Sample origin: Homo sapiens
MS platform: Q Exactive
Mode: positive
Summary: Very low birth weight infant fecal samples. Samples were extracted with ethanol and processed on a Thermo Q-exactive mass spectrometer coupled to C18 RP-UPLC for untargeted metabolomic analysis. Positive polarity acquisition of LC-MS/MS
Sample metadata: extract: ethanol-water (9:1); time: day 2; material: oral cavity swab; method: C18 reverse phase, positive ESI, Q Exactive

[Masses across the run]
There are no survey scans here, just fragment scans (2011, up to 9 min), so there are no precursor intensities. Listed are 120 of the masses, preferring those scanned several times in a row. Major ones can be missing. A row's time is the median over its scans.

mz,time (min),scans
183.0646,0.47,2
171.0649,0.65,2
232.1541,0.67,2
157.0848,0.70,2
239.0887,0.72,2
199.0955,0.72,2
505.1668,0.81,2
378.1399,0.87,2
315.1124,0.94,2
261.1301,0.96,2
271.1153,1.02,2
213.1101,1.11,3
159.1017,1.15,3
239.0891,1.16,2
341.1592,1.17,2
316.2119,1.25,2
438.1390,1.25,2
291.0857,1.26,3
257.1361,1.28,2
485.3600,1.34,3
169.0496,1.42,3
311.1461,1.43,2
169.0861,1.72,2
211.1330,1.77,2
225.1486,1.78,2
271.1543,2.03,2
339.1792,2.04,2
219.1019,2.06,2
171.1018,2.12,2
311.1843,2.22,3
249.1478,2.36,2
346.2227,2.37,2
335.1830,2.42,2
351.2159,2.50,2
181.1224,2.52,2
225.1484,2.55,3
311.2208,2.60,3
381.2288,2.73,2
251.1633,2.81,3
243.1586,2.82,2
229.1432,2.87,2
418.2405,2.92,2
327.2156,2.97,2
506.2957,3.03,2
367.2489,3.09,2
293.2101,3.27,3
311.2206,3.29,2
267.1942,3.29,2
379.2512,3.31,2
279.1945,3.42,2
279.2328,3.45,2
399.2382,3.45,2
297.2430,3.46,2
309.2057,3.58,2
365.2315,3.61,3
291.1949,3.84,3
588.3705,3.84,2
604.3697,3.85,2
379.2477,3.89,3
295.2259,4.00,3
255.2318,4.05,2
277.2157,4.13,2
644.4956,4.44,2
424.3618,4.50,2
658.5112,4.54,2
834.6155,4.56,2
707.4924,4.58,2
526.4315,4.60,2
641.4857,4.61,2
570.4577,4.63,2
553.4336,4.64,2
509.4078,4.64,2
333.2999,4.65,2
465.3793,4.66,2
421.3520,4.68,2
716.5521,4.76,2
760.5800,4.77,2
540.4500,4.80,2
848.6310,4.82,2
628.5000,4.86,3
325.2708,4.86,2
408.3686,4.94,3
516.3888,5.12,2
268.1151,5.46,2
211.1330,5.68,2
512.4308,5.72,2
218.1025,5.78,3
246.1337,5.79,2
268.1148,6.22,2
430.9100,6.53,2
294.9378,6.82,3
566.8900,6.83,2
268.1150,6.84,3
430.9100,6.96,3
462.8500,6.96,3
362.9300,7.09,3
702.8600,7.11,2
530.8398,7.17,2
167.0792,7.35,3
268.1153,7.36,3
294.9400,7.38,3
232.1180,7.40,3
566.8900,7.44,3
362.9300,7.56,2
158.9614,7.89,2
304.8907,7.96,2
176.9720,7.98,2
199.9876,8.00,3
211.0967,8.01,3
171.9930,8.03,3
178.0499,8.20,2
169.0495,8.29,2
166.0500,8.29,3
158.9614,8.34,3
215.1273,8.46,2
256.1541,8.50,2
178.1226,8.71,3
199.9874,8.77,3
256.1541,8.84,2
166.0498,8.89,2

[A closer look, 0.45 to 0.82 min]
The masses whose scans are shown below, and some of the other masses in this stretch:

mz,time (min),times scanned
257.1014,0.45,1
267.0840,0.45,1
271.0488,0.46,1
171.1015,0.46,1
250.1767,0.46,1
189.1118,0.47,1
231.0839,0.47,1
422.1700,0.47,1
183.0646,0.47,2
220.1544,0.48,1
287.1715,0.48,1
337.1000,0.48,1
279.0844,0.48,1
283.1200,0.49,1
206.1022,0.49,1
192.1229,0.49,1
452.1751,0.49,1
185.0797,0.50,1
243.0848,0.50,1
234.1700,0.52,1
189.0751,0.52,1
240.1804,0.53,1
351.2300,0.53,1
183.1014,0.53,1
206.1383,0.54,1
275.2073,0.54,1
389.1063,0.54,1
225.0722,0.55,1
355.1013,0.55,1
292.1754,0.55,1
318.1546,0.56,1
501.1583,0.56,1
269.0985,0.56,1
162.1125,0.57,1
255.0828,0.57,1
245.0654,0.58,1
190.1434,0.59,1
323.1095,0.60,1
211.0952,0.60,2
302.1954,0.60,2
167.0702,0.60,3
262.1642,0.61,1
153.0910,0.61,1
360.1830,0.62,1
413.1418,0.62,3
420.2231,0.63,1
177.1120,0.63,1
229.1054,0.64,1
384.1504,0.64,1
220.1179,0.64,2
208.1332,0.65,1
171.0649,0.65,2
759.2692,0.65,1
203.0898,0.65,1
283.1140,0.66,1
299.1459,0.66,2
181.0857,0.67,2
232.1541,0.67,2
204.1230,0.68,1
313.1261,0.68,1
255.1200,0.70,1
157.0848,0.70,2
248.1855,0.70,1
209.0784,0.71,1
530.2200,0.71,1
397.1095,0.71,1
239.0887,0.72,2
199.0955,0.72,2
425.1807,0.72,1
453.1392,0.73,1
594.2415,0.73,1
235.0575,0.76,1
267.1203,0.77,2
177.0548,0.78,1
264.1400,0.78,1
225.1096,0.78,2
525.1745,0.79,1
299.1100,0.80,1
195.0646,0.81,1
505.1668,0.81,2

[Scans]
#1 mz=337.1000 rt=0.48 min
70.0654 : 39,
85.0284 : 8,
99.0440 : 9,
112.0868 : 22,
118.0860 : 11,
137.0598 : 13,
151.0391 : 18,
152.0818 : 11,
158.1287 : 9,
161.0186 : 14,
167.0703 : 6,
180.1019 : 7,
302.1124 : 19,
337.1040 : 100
By mass alone: 118.0860 C5H12NO2+, 85.0284 C4H5O2+, 70.0654 C4H8N+.

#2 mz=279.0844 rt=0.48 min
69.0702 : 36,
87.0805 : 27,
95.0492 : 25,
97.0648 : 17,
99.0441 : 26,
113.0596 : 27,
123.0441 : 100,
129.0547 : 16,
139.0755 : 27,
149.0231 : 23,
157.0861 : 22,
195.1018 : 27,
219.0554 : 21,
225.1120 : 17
By mass alone: 69.0702 C5H9+.

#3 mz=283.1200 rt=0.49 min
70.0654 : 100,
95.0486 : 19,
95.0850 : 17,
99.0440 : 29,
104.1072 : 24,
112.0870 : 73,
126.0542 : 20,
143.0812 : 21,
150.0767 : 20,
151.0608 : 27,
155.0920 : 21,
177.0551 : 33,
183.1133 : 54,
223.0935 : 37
By mass alone: 143.0812 C6H11N2O2+, 104.1072 C5H14NO+, 70.0654 C4H8N+.

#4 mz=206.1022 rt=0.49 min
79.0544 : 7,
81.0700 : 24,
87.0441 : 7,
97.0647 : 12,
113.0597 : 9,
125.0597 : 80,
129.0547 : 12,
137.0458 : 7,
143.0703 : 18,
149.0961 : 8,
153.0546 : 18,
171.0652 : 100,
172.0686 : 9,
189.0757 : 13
Likely formula C8H12O5 ([M+NH4]+, ion C8H16NO5+).

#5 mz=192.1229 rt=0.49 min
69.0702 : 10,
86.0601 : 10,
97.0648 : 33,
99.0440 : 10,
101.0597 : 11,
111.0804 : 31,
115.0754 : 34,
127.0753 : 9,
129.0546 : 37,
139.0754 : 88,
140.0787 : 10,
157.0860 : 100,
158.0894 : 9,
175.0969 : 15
Ion formula C8H18NO4+; adduct and structure open.

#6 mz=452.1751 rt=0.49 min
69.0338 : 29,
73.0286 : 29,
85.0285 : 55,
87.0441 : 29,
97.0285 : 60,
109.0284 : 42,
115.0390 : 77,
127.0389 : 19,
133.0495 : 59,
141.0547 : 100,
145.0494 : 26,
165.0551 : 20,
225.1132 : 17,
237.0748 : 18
[M+NH4]+ of C18H26O12; a weak lead is COc1cc(OC2OC(COC3OCC(O)(CO)C3O)C(O)C(O)C2O)ccc1O or something close to it.
Chance of each structure for C18H26O12 [M+NH4]+:
COc1cc(OC2OC(COC3OCC(O)(CO)C3O)C(O)C(O)C2O)ccc1O 0.32
COc1cc(OC2OC(CO)C(O)C(O)C2OC2OCC(O)(CO)C2O)ccc1O 0.05
none of these 0.63

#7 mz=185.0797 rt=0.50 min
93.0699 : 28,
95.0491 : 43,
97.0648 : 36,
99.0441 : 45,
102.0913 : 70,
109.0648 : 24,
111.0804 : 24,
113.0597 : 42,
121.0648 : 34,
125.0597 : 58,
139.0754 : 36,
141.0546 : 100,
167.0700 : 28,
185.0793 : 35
Losses from the precursor: H2O to 167.0700, CH2O2 to 139.0754, C2H4O2 to 125.0597, CH2O2 + H2O to 121.0648. By mass alone: 93.0699 C7H9+.

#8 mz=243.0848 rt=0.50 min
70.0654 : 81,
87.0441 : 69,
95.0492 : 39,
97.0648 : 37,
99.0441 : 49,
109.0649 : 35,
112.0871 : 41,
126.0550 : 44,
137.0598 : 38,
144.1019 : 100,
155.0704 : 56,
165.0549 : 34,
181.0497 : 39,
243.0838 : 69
By mass alone: 87.0441 C4H7O2+, 70.0654 C4H8N+.

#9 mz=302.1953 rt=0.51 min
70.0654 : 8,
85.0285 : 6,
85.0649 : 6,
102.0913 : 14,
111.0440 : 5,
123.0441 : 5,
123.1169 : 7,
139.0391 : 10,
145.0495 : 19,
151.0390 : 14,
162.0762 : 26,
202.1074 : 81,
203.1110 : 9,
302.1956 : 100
Ion formula probably C15H28NO5+.
Chance of each structure for C15H27NO5 [M+H]+:
CC1(C)CC(O)CC(C)(C)N1CCOC(=O)CCC(=O)O 0.22
CC1(C)CC(O)CC(C)(C)N1CCOC(=O)CCOC=O 0.08
none of these 0.70

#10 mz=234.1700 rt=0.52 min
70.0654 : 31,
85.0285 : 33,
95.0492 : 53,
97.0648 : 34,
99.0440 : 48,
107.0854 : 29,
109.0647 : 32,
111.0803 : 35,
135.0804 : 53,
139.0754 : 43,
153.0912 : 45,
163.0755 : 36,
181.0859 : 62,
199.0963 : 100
Ion formula probably C11H24NO4+. A better scan would help confirm this.

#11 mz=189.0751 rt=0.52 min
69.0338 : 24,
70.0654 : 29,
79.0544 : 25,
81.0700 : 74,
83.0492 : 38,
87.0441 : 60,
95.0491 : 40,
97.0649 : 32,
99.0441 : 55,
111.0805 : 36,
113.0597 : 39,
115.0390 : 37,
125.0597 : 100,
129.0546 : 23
Comes out with scan 4, and the two masses fit one molecule, C8H12O5, as [M+NH4]+ there and [M+H]+ here. That would make the ion C8H13O5+.

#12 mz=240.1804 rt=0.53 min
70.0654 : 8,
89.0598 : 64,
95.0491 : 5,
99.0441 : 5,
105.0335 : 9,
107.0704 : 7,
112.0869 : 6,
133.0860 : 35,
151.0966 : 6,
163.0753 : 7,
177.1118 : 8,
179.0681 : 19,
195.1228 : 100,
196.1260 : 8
Losses from the precursor: C2H7N to 195.1228. Likely 3,6,9,12-Tetraoxatetradecan-1-ol, CCOCCOCCOCCOCCO (C10H22O5, [M+NH4]+). Class: Organooxygen compounds.
Chance of each structure for C10H22O5 [M+NH4]+:
3,6,9,12-Tetraoxatetradecan-1-ol, CCOCCOCCOCCOCCO 0.70
none of these 0.30

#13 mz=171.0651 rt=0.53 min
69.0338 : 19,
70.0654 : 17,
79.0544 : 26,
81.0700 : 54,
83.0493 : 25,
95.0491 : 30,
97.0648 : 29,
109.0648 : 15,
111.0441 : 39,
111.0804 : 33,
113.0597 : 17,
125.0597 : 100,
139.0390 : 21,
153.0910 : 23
The ion is best explained as C8H11O4+.

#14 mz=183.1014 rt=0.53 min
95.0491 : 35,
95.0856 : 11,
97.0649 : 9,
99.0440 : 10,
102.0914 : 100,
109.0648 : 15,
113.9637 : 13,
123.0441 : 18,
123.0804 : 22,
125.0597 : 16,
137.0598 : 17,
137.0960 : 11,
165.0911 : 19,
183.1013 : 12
Losses from the precursor: H2O to 165.0911, CH2O2 to 137.0960, C2H6O to 137.0598. Likely formula C10H14O3 ([M+H]+, ion C10H15O3+).

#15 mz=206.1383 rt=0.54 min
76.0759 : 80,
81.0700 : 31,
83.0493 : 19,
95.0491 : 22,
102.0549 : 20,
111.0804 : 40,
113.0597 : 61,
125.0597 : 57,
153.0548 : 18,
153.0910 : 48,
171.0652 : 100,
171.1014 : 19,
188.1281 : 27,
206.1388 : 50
Losses from the precursor: H2O to 188.1281, H2O + NH3 to 171.1014. Ion formula C9H20NO4+; adduct and structure open.

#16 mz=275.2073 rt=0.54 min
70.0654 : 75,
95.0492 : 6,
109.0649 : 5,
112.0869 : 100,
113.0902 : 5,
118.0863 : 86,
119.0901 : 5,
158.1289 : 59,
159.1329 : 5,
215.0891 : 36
By mass alone: 118.0863 C5H12NO2+, 70.0654 C4H8N+. Ranked ion formulas (unconfirmed): C12H27N4O3+ 0.12.

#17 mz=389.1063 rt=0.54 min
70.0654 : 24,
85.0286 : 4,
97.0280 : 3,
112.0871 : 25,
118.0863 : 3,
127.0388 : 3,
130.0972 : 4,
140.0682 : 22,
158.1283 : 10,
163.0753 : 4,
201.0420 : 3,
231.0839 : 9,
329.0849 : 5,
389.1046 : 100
Losses from the precursor: C2H4O2 to 329.0849. By mass alone: 158.1283 C7H16N3O+, 118.0863 C5H12NO2+, 85.0286 C4H5O2+, 70.0654 C4H8N+. Ranked ion formulas (unconfirmed): C21H17N4O2S+ 0.18.

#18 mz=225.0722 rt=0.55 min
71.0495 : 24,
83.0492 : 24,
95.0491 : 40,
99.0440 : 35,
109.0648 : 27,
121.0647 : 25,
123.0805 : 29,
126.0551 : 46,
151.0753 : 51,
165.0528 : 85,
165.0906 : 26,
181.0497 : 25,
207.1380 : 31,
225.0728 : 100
No annotation.

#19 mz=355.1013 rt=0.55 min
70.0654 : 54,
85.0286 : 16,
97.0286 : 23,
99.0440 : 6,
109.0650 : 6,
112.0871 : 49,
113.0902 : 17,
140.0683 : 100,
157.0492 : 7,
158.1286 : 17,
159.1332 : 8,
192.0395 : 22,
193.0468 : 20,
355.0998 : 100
Losses from the precursor: C6H10O5 to 193.0468. By mass alone: 85.0286 C4H5O2+, 70.0654 C4H8N+. Ranked ion formulas (unconfirmed): C10H20N4O8P+ 0.09.

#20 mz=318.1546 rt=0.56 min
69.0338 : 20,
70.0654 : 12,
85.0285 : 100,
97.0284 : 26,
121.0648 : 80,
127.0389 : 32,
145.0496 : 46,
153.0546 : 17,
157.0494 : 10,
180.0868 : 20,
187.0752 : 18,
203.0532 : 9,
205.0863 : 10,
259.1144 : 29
[M+NH4]+ of C14H20O7; a weak lead is Salidroside, OCC1OC(OCCc2ccc(O)cc2)C(O)C(O)C1O or something close to it. Class: Organooxygen compounds.

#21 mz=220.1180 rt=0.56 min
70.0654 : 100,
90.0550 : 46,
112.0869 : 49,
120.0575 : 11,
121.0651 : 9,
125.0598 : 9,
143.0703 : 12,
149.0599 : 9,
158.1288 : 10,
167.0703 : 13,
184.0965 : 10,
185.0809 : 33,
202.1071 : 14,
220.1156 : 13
Likely formula C9H17NO5 ([M+H]+, ion C9H18NO5+).
Chance of each structure for C9H17NO5 [M+H]+:
pantothenic acid, CC(C)(CO)C(O)C(=O)NCCC(=O)O 0.25
CC(C)(CO)C(O)C(=O)OCCC(N)=O 0.03
none of these 0.72

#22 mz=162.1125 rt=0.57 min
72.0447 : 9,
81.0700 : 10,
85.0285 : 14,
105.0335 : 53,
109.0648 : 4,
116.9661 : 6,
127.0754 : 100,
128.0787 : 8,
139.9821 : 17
Likely formula C7H12O3 ([M+NH4]+, ion C7H16NO3+).

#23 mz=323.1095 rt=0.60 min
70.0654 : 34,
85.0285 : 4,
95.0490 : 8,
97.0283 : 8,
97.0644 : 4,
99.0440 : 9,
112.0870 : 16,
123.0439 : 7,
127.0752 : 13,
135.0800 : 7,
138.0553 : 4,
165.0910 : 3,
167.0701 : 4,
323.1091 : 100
Elutes with scan 20, and together they fit one molecule, C14H20O7, as [M+NH4]+ there and [M+Na]+ here. From this scan alone: By mass alone: 85.0285 C4H5O2+, 70.0654 C4H8N+.

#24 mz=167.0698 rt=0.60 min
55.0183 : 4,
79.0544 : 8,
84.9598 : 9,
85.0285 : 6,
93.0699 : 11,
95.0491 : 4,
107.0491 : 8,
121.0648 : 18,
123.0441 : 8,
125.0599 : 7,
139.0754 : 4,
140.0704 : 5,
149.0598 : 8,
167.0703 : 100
Losses from the precursor: H2O to 149.0598, CH2O2 to 121.0648, C2H4O2 to 107.0491, C2H2O3 to 93.0699. Likely formula C9H10O3 ([M+H]+, ion C9H11O3+).

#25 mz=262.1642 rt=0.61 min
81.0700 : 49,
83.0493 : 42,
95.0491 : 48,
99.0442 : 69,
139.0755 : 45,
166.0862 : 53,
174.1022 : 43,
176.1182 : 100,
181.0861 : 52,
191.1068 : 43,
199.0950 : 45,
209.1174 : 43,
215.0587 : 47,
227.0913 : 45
Ion formula C12H24NO5+; adduct and structure open. A better scan would help confirm this.

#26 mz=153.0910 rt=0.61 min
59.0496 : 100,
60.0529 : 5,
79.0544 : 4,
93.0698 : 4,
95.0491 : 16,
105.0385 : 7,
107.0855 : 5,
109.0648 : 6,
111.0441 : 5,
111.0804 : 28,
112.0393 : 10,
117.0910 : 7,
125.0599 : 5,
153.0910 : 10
Ion formula C9H13O2+; adduct and structure open.

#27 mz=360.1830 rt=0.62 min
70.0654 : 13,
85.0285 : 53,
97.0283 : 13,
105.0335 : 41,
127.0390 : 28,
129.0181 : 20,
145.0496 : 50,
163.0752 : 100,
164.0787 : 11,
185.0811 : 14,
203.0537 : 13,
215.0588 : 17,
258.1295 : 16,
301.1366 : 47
Ion formula C20H26NO5+; adduct and structure open. Class: Benzene and substituted derivatives. A better scan would help confirm this.
Chance of each structure for C20H22O5 [M+NH4]+:
Di(propylene glycol) dibenzoate, CC(COCC(C)OC(=O)c1ccccc1)OC(=O)c1ccccc1 0.25
2-(2-benzoyloxypropoxy)propyl benzoate, CC(COC(=O)c1ccccc1)OCC(C)OC(=O)c1ccccc1 0.18
3-(3-benzoyloxypropoxy)propyl benzoate, O=C(OCCCOCCCOC(=O)c1ccccc1)c1ccccc1 0.13
2-(1-benzoyloxypropan-2-yloxy)propyl benzoate, CC(COC(=O)c1ccccc1)OC(C)COC(=O)c1ccccc1 0.07
none of these 0.37

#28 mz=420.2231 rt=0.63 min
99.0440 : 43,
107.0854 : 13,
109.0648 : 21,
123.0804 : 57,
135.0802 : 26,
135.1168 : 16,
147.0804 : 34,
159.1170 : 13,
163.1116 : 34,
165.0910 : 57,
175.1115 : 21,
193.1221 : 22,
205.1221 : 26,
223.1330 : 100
Likely formula C19H30O9 ([M+NH4]+, ion C19H34NO9+).

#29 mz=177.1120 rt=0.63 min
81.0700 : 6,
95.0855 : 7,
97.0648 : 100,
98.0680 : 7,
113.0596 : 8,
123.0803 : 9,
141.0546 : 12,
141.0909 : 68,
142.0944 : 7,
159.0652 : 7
Likely formula C8H16O4 ([M+H]+, ion C8H17O4+).
Chance of each structure for C8H16O4 [M+H]+:
CC(O)C1(O)CCC(O)OC1C (in silico) 0.08
2,3-Dihydropyrenophorolic acid, CC(O)CCC(O)CCC(=O)O 0.04
none of these 0.88

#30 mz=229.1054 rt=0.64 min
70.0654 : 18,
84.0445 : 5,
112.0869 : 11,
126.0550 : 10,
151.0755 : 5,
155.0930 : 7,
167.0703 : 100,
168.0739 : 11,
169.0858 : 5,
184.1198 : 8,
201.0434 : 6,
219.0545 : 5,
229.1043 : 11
By mass alone: 84.0445 C4H6NO+, 70.0654 C4H8N+.

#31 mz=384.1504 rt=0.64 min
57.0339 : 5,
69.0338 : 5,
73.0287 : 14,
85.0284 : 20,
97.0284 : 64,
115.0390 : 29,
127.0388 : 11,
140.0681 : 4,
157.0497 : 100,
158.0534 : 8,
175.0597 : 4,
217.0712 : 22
Likely formula C14H22O11 ([M+NH4]+, ion C14H26NO11+). Class: Organooxygen compounds.

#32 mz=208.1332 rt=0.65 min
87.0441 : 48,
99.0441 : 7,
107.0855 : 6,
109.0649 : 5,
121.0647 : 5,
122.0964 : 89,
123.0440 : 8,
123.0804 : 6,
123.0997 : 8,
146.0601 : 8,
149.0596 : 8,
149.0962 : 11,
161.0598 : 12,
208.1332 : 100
Ion formula C12H18NO2+; adduct and structure open.

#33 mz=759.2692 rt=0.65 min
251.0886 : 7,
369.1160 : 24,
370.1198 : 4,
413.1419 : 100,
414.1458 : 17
Ranked ion formulas (unconfirmed): C32H48NaO19+ 0.09.

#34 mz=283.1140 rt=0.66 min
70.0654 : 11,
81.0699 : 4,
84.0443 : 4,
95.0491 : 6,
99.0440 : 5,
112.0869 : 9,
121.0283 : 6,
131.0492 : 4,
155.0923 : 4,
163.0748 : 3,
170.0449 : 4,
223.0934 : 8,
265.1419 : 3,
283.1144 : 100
Losses from the precursor: C2H4O2 to 223.0934. By mass alone: 84.0443 C4H6NO+, 81.0699 C6H9+, 70.0654 C4H8N+.

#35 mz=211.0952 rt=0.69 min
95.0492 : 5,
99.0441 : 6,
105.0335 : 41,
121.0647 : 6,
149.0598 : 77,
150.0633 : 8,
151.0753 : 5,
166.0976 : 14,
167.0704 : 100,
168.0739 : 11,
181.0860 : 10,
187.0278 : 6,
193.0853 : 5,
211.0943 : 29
Likely formula C11H14O4 ([M+H]+, ion C11H15O4+).
Chance of each structure for C11H14O4 [M+H]+:
2-(2-Hydroxyethoxy)ethyl benzoate, O=C(OCCOCCO)c1ccccc1 0.48
none of these 0.52

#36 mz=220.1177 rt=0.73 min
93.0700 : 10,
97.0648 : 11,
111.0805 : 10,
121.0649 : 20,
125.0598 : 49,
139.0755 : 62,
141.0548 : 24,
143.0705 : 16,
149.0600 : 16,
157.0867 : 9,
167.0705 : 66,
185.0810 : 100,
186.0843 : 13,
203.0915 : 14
Ion formula C9H18NO5+; adduct and structure open.

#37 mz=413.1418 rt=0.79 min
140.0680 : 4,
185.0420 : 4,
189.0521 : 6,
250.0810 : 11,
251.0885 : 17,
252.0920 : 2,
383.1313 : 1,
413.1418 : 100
Likely formula C17H26O10 ([M+Na]+, ion C17H26NaO10+).
Chance of each structure for C17H26O10 [M+Na]+:
COc1cc(CC(O)CO)cc(OC)c1OC1OC(CO)C(O)C(O)C1O 0.48
none of these 0.52

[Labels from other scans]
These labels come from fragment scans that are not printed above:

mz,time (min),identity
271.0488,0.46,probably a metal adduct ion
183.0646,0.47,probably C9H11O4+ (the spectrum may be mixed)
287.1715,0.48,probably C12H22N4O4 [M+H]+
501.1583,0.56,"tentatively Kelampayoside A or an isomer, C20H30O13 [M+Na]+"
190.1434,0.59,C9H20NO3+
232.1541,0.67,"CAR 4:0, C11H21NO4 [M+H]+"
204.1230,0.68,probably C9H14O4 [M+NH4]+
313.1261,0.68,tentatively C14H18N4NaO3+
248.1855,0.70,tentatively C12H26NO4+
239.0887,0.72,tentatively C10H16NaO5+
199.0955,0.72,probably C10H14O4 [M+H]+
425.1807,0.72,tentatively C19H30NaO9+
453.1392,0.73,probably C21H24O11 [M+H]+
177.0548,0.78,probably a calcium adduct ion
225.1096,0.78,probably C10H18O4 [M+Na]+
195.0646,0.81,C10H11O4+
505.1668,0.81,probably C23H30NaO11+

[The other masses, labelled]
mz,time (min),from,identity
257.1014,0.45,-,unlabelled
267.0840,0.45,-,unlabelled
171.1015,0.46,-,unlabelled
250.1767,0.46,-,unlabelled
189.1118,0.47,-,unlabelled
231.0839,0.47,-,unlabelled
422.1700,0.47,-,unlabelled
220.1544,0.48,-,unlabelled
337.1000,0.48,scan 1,unlabelled
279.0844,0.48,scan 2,unlabelled
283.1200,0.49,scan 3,unlabelled
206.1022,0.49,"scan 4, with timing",probably [M+NH4]+ of the molecule that gives 189.0751 (C8H12O5)
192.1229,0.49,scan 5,C8H18NO4+
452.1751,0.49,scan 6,"tentatively COc1cc(OC2OC(COC3OCC(O)(CO)C3O)C(O)C(O)C2O)ccc1O or an isomer, C18H26O12 [M+NH4]+"
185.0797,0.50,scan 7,unlabelled
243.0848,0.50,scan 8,unlabelled
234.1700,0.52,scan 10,tentatively C11H24NO4+
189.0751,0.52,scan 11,probably C8H12O5 [M+H]+
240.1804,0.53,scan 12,"likely 3,6,9,12-Tetraoxatetradecan-1-ol, C10H22O5 [M+NH4]+, usually a lab contaminant"
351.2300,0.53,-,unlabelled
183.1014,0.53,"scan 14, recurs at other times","probably C10H14O3 [M+H]+ (perhaps background, or a peak's tail)"
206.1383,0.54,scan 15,C9H20NO4+
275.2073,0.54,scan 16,unlabelled
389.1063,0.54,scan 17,unlabelled
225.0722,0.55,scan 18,unlabelled
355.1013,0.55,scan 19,unlabelled
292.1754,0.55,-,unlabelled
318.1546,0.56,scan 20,"tentatively Salidroside or an isomer, C14H20O7 [M+NH4]+"
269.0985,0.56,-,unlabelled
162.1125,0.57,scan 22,probably C7H12O3 [M+NH4]+
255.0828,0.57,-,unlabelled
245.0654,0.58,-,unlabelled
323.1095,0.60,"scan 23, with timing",probably [M+Na]+ of the molecule that gives 318.1546 (tentatively Salidroside or an isomer)
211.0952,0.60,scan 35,probably C11H14O4 [M+H]+
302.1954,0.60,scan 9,tentatively C15H28NO5+
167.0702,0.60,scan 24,probably C9H10O3 [M+H]+
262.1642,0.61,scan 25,probably C12H24NO5+
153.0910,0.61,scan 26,C9H13O2+
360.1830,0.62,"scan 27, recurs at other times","probably C20H26NO5+ (perhaps background, or a peak's tail)"
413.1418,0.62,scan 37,probably C17H26O10 [M+Na]+
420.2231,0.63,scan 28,probably C19H30O9 [M+NH4]+
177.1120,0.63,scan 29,probably C8H16O4 [M+H]+
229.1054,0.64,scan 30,unlabelled
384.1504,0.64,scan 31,probably C14H22O11 [M+NH4]+
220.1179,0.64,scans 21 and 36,probably C9H17NO5 [M+H]+
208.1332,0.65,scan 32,C12H18NO2+
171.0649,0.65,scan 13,C8H11O4+
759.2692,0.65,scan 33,unlabelled
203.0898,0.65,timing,probably [M+H-NH3]+ of the molecule that gives 220.1179 (C9H17NO5)
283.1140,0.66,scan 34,unlabelled
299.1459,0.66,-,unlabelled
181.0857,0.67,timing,probably [M+H-H2O]+ of the molecule that gives 199.0955 (C10H14O4)
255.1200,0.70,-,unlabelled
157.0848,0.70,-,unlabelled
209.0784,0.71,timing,probably [M+Na]+ of the molecule that gives 204.1230 (C9H14O4)
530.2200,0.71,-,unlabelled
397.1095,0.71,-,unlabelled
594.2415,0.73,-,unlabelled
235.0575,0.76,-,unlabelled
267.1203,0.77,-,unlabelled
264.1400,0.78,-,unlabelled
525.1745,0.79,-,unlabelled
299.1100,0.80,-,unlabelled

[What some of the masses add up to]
- At 0.52 min, 2 masses probably come from one molecule, C8H12O5: 189.0751 [M+H]+ and 206.1022 [M+NH4]+.
- At 0.56 min, 2 masses probably come from one molecule, tentatively Salidroside or an isomer (C14H20O7): 318.1546 [M+NH4]+ and 323.1095 [M+Na]+.
- At 0.64 min, 2 masses probably come from one molecule, C9H17NO5: 220.1179 [M+H]+ and 203.0898 [M+H-NH3]+.
- At 0.68 min, 2 masses probably come from one molecule, C9H14O4: 204.1230 [M+NH4]+ and 209.0784 [M+Na]+.
- At 0.72 min, 2 masses probably come from one molecule, C10H14O4: 199.0955 [M+H]+ and 181.0857 [M+H-H2O]+.